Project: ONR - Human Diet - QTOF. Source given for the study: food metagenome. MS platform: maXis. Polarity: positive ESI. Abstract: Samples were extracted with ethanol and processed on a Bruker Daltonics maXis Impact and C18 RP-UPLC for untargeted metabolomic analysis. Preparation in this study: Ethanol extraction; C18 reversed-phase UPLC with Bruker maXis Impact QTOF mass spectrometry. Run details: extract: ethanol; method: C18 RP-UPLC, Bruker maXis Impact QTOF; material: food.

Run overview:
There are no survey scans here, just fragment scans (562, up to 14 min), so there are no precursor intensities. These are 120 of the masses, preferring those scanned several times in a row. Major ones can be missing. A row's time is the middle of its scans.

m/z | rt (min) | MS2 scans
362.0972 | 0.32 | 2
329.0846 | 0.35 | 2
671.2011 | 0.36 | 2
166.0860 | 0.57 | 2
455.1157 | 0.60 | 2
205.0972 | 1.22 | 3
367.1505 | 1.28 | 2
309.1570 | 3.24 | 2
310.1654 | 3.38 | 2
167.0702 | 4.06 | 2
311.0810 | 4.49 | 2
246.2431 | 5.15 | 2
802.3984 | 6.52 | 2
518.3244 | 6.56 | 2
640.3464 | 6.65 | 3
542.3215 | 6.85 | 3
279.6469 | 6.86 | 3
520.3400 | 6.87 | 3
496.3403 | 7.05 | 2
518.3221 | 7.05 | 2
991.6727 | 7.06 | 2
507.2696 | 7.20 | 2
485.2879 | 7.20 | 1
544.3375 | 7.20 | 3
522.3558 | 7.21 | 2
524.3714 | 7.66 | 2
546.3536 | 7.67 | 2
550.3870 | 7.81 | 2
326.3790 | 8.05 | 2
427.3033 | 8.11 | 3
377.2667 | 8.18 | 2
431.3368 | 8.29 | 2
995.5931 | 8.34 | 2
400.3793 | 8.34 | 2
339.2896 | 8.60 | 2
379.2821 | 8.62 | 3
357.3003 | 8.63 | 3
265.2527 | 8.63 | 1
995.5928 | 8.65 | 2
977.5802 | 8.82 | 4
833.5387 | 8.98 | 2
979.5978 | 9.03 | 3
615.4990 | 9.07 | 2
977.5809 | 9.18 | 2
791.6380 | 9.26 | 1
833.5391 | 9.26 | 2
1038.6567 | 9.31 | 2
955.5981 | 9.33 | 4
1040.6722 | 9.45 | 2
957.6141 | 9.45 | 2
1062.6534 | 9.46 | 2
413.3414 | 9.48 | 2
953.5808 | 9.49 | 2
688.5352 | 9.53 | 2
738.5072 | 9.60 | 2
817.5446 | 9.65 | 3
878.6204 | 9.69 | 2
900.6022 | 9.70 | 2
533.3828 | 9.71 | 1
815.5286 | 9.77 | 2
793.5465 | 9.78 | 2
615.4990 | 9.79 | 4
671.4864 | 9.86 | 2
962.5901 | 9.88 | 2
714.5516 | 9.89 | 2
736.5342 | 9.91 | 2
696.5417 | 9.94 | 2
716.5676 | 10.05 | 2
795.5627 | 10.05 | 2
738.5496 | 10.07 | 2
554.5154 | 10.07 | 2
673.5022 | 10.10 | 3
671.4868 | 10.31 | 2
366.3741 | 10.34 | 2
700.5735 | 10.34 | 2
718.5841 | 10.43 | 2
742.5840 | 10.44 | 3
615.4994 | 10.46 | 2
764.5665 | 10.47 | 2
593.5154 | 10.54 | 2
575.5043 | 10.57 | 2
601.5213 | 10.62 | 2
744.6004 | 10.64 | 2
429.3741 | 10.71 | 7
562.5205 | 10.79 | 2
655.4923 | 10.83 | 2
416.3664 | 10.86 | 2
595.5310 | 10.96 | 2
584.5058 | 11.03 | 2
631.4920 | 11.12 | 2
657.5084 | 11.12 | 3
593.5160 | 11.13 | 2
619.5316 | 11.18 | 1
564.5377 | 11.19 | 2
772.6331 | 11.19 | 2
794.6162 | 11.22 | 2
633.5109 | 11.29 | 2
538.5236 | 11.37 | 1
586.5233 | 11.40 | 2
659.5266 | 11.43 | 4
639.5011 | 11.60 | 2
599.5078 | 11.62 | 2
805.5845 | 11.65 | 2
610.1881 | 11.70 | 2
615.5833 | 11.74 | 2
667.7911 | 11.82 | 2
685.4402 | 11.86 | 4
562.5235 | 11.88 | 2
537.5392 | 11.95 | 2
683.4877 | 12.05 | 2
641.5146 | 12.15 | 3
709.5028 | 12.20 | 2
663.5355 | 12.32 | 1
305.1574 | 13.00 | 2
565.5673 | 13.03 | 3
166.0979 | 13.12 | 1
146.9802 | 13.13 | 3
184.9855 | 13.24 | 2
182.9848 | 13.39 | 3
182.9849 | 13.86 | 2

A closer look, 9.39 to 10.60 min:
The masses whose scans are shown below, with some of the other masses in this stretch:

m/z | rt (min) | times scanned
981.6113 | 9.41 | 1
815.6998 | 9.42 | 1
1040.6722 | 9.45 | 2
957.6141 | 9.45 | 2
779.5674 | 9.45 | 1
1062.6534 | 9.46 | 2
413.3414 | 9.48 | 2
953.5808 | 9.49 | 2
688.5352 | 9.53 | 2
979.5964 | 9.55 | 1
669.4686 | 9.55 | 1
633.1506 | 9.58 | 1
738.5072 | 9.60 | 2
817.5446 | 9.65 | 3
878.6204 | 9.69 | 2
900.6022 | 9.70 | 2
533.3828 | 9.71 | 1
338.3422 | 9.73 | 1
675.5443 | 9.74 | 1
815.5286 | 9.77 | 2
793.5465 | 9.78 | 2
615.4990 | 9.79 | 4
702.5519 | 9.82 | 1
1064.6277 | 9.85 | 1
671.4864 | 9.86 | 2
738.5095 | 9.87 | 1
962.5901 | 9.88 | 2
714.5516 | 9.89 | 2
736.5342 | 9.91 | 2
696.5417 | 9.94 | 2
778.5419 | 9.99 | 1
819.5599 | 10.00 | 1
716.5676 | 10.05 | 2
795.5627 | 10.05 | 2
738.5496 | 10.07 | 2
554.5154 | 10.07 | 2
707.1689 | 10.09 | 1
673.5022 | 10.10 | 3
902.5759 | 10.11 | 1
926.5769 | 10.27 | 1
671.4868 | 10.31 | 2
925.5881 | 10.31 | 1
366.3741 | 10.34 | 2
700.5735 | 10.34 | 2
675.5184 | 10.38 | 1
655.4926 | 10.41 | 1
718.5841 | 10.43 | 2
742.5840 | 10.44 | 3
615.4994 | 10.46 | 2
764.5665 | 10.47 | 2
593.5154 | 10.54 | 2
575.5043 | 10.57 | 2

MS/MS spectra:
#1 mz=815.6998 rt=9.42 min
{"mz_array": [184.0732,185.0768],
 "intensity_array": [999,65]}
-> Fragments are those of a sphingomyelin. Mass fits SM 42:1;O2, C47H95N2O6P, as [M+H]+.
Peak assignments:
  184.0732 C5H15NO4P+

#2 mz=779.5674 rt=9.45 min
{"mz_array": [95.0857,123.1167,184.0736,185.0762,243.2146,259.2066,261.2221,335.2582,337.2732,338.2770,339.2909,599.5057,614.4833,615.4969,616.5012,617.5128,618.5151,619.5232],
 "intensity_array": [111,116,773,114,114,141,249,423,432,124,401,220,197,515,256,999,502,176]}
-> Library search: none. Formula: undetermined. Neutral losses: C6H10O5 to 617.5128. Fragments with one fitting formula: 123.1167 C9H15+, 95.0857 C7H11+.

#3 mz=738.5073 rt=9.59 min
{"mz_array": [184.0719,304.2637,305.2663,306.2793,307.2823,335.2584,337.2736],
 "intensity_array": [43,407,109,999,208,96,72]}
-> [M+H]+ of C41H72NO8P; a weak lead is CCC=CCC=CCC=CCCCCCCCC(=O)OCC(O)COP(=O)(O)OCCNC(=O)CCCCCCCC=CCC=CCCCCC or something close to it.
Peak assignments:
  337.2736 C21H37O3+
  335.2584 C21H35O3+
  306.2793 C20H36NO+
  304.2637 C20H34NO+

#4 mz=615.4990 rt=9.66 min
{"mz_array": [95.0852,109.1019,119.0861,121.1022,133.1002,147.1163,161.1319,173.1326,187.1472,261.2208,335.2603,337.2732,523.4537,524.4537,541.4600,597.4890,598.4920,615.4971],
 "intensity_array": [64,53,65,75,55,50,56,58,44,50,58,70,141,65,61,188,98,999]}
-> Likely formula C39H66O5 ([M+H]+, ion C39H67O5+). Class: Glycerolipids.
Peak assignments:
  615.4971 precursor
  597.4890 C39H65O4+ (loss of H2O)
  541.4600 C36H61O3+ (loss of C3H6O2)
  337.2732 C21H37O3+
  261.2208 C18H29O+
  187.1472 C14H19+
  173.1326 C13H17+
  161.1319 C12H17+
  147.1163 C11H15+
  133.1002 C10H13+
  119.0861 C9H11+
  109.1019 C8H13+
  95.0852 C7H11+

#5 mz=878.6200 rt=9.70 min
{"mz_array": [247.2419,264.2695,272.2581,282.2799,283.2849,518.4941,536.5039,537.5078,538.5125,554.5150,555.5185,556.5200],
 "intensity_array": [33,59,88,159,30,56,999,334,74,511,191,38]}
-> A weak lead: Hex2Cer 34:1;O3, C46H87NO14, [M+H]+.
Peak assignments:
  554.5150 C34H68NO4+
  536.5039 C34H66NO3+
  518.4941 C34H64NO2+
  282.2799 C18H36NO+
  272.2581 C16H34NO2+

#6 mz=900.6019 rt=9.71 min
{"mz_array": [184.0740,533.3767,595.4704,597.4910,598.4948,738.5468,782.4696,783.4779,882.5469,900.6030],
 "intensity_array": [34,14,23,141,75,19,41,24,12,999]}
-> Comes out with scan 5, and the two masses fit one molecule, C46H87NO14, as [M+H]+ there and [M+Na]+ here. So this ion is probably C46H87NNaO14+.

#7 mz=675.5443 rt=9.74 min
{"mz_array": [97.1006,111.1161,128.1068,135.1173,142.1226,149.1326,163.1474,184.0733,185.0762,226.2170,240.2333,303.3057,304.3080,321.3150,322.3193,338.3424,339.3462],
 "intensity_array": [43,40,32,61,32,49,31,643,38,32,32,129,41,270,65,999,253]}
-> Lipid: SM 32:1;O2 (C37H75N2O6P, [M+H]+).
Peak assignments:
  338.3424 C22H44NO+
  321.3150 C22H41O+
  184.0733 C5H15NO4P+
  149.1326 C11H17+
  135.1173 C10H15+
  111.1161 C8H15+
  97.1006 C7H13+

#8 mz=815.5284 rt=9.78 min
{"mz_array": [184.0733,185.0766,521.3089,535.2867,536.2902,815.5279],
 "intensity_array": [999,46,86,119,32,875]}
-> Ion formula probably C44H77N2NaO8P+. Another ion of the same compound would help confirm this.

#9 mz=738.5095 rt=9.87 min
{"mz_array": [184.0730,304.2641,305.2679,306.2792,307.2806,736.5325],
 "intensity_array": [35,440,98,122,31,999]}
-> Ion formula probably C41H73NO8P+. A better scan would help confirm this.

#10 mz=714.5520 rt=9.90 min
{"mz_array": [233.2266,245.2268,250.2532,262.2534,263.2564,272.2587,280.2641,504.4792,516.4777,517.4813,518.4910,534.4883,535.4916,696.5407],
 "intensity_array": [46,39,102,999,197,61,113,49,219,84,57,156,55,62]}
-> A weak lead: HexCer 34:2;O3, C40H75NO9, [M+H]+.
Peak assignments:
  696.5407 C40H74NO8+ (loss of H2O)
  534.4883 C34H64NO3+
  516.4777 C34H62NO2+
  280.2641 C18H34NO+
  272.2587 C16H34NO2+
  262.2534 C18H32N+
  250.2532 C17H32N+
  233.2266 C17H29+

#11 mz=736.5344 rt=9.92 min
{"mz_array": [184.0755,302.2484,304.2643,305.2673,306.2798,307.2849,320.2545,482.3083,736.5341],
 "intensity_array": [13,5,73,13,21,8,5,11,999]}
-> Elutes with scan 10, and the two masses fit one molecule, C40H75NO9, as [M+H]+ there and [M+Na]+ here. That would make the ion C40H75NNaO9+.
Peak assignments:
  736.5341 precursor
  482.3083 C24H45NNaO7+
  306.2798 C20H36NO+
  304.2643 C20H34NO+
  302.2484 C20H32NO+
  184.0755 C12H10NO+

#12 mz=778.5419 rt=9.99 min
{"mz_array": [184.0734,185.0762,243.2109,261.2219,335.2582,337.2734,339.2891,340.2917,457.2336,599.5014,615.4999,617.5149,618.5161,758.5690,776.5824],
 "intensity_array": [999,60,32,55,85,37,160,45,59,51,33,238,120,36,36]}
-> Lipid: PC 36:6 (C44H76NO8P, [M+H]+).
Peak assignments:
  617.5149 C39H69O5+
  599.5014 C39H67O4+
  457.2336 C23H38O7P+
  339.2891 C21H39O3+
  335.2582 C21H35O3+
  261.2219 C18H29O+
  184.0734 C5H15NO4P+

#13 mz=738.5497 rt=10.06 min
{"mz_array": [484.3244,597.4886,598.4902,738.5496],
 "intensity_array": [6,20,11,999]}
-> Likely formula C40H77NO9 ([M+Na]+, ion C40H77NNaO9+). Another ion of the same compound would help confirm this.
Peak assignments:
  738.5496 precursor
  597.4886 C39H65O4+
  484.3244 C24H47NNaO7+

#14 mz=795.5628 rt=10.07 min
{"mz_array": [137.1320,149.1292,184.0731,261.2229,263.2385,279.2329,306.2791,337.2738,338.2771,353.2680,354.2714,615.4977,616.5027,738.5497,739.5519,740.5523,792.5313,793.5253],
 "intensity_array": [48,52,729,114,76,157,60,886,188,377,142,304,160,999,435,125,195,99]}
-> Ion formula probably C44H80N2O8P+. Class: Glycerophospholipids. A better scan would help confirm this.
Peak assignments:
  615.4977 C39H67O5+
  353.2680 C21H37O4+
  337.2738 C21H37O3+
  306.2791 C20H36NO+
  184.0731 C5H15NO4P+
  149.1292 C6H17N2O2+
  137.1320 C10H17+

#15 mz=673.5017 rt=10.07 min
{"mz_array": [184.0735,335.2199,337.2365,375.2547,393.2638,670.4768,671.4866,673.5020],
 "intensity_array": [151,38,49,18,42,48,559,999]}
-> Ion formula probably C39H70NaO7+. A better scan would help confirm this.

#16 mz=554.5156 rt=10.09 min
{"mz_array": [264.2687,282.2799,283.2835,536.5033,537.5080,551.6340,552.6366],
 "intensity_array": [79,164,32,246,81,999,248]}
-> Composition C34H68NO4+; not identified further. Much of the strong signal is not assigned to this ion.

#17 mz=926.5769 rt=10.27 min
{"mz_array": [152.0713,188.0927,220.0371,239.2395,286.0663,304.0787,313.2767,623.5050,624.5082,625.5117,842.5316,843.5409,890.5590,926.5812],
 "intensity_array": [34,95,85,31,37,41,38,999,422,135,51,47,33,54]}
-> Composition C49H85NO13P+; not identified further. Class: Glycerophospholipids.
Peak assignments:
  926.5812 precursor
  842.5316 C48H77NO9P+
  623.5050 C41H67O4+
  304.0787 C8H19NO9P+
  220.0371 C7H11NO5P+

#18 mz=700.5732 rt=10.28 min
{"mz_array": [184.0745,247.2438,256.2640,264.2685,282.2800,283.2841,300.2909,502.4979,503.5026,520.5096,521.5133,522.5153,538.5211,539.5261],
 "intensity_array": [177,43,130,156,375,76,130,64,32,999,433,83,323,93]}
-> A weak lead: HexCer 34:1;O2, C40H77NO8, [M+H]+.

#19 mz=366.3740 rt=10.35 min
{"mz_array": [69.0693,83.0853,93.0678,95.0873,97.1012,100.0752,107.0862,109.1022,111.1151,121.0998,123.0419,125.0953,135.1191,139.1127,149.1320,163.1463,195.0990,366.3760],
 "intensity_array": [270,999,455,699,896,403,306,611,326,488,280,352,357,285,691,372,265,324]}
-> Composition C24H48NO+; not identified further. A better scan would help confirm this.

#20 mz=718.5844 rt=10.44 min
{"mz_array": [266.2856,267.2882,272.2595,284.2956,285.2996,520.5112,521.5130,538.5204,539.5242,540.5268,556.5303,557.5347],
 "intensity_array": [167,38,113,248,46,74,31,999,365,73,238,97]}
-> Likely the lipid HexCer 34:0;O3 (C40H79NO9, [M+H]+).
Peak assignments:
  556.5303 C34H70NO4+
  538.5204 C34H68NO3+
  284.2956 C18H38NO+

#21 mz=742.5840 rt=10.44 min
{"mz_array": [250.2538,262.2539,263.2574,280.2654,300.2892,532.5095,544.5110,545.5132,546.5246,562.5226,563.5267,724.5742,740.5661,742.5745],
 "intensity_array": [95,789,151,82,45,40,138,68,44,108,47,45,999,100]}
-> Composition C42H80NO9+; not identified further.

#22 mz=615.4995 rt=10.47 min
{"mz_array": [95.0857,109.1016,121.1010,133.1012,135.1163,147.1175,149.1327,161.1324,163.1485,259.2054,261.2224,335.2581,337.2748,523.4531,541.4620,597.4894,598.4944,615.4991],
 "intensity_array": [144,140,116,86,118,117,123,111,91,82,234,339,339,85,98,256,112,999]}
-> Composition C39H67O5+; not identified further.
Peak assignments:
  615.4991 precursor
  597.4894 C39H65O4+ (loss of H2O)
  541.4620 C36H61O3+ (loss of C3H6O2)
  335.2581 C21H35O3+
  259.2054 C18H27O+
  163.1485 C12H19+
  161.1324 C12H17+
  149.1327 C11H17+
  147.1175 C11H15+
  135.1163 C10H15+
  133.1012 C10H13+
  121.1010 C9H13+
  109.1016 C8H13+
  95.0857 C7H11+

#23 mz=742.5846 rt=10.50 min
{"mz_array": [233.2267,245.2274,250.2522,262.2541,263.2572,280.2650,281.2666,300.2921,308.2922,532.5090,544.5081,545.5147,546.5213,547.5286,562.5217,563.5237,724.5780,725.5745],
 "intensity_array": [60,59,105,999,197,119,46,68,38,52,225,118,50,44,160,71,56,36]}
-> Composition C42H80NO9+; not identified further. A better scan would help confirm this.

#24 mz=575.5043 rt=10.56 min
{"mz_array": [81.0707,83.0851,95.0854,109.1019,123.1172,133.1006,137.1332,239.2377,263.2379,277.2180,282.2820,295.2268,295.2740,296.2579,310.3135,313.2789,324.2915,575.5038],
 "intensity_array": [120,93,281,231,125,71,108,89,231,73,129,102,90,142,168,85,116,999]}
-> Likely formula C37H68O5 ([M+H-H2O]+, ion C37H67O4+).

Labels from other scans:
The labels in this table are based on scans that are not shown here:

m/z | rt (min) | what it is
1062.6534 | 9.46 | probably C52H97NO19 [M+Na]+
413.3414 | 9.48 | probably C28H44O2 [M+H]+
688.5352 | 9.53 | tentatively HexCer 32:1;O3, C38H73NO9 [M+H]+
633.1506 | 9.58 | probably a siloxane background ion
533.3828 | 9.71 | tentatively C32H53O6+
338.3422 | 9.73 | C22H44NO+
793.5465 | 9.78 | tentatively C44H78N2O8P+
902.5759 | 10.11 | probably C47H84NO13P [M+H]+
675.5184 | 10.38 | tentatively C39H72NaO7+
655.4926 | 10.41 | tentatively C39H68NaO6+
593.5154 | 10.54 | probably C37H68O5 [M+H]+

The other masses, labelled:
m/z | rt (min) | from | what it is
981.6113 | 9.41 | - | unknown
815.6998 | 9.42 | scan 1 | SM 42:1;O2, C47H95N2O6P [M+H]+
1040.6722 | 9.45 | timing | probably [M+H]+ of the molecule that gives 1062.6534 (C52H97NO19)
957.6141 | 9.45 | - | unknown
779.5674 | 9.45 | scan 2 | unknown
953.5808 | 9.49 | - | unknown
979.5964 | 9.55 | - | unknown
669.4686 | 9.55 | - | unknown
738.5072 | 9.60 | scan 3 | tentatively CCC=CCC=CCC=CCCCCCCCC(=O)OCC(O)COP(=O)(O)OCCNC(=O)CCCCCCCC=CCC=CCCCCC or an isomer, C41H72NO8P [M+H]+
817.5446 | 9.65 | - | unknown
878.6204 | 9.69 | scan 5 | tentatively Hex2Cer 34:1;O3, C46H87NO14 [M+H]+
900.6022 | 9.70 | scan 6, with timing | probably [M+Na]+ of the molecule that gives 878.6204 (tentatively Hex2Cer 34:1;O3)
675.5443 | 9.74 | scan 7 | SM 32:1;O2, C37H75N2O6P [M+H]+
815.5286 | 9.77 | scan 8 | tentatively C44H77N2NaO8P+
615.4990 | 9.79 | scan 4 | probably C39H66O5 [M+H]+
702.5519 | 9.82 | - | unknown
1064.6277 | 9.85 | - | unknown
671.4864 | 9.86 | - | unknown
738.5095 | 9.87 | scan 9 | tentatively C41H73NO8P+
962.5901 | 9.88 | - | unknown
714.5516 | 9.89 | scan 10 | tentatively HexCer 34:2;O3, C40H75NO9 [M+H]+
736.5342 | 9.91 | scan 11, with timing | probably [M+Na]+ of the molecule that gives 714.5516 (tentatively HexCer 34:2;O3)
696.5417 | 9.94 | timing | probably [M+H-H2O]+ of the molecule that gives 714.5516 (tentatively HexCer 34:2;O3)
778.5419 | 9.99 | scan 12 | PC 36:6, C44H76NO8P [M+H]+
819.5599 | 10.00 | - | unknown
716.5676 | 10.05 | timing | probably [M+H]+ of the molecule that gives 738.5496 (C40H77NO9)
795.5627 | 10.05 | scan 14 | tentatively C44H80N2O8P+
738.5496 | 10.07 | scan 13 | probably C40H77NO9 [M+Na]+
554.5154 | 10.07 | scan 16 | probably C34H68NO4+ (the spectrum may be mixed)
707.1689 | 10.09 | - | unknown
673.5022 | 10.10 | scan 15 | tentatively C39H70NaO7+
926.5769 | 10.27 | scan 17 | C49H85NO13P+
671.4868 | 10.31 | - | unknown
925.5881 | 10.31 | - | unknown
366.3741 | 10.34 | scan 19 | probably C24H48NO+
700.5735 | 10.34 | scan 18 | tentatively HexCer 34:1;O2, C40H77NO8 [M+H]+
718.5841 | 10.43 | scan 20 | likely HexCer 34:0;O3, C40H79NO9 [M+H]+
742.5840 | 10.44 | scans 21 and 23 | probably C42H80NO9+
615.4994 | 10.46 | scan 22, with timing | C39H67O5+, though it may just be [M+Na]+ of the molecule that gives 593.5154 (C37H68O5)
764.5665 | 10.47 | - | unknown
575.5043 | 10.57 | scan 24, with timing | probably [M+H-H2O]+ of the molecule that gives 593.5154 (C37H68O5)

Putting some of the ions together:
- At 9.46 min, 2 masses probably come from one molecule, C52H97NO19: 1062.6534 [M+Na]+ and 1040.6722 [M+H]+.
- At 9.69 min, 2 masses probably come from one molecule, tentatively Hex2Cer 34:1;O3 (C46H87NO14): 878.6204 [M+H]+ and 900.6022 [M+Na]+.
- At 9.89 min, 3 masses probably come from one molecule, tentatively HexCer 34:2;O3 (C40H75NO9): 714.5516 [M+H]+, 736.5342 [M+Na]+ and 696.5417 [M+H-H2O]+.
- At 10.07 min, 2 masses probably come from one molecule, C40H77NO9: 738.5496 [M+Na]+ and 716.5676 [M+H]+.
- At 10.54 min, 2 masses probably come from one molecule, C37H68O5: 593.5154 [M+H]+ and 575.5043 [M+H-H2O]+.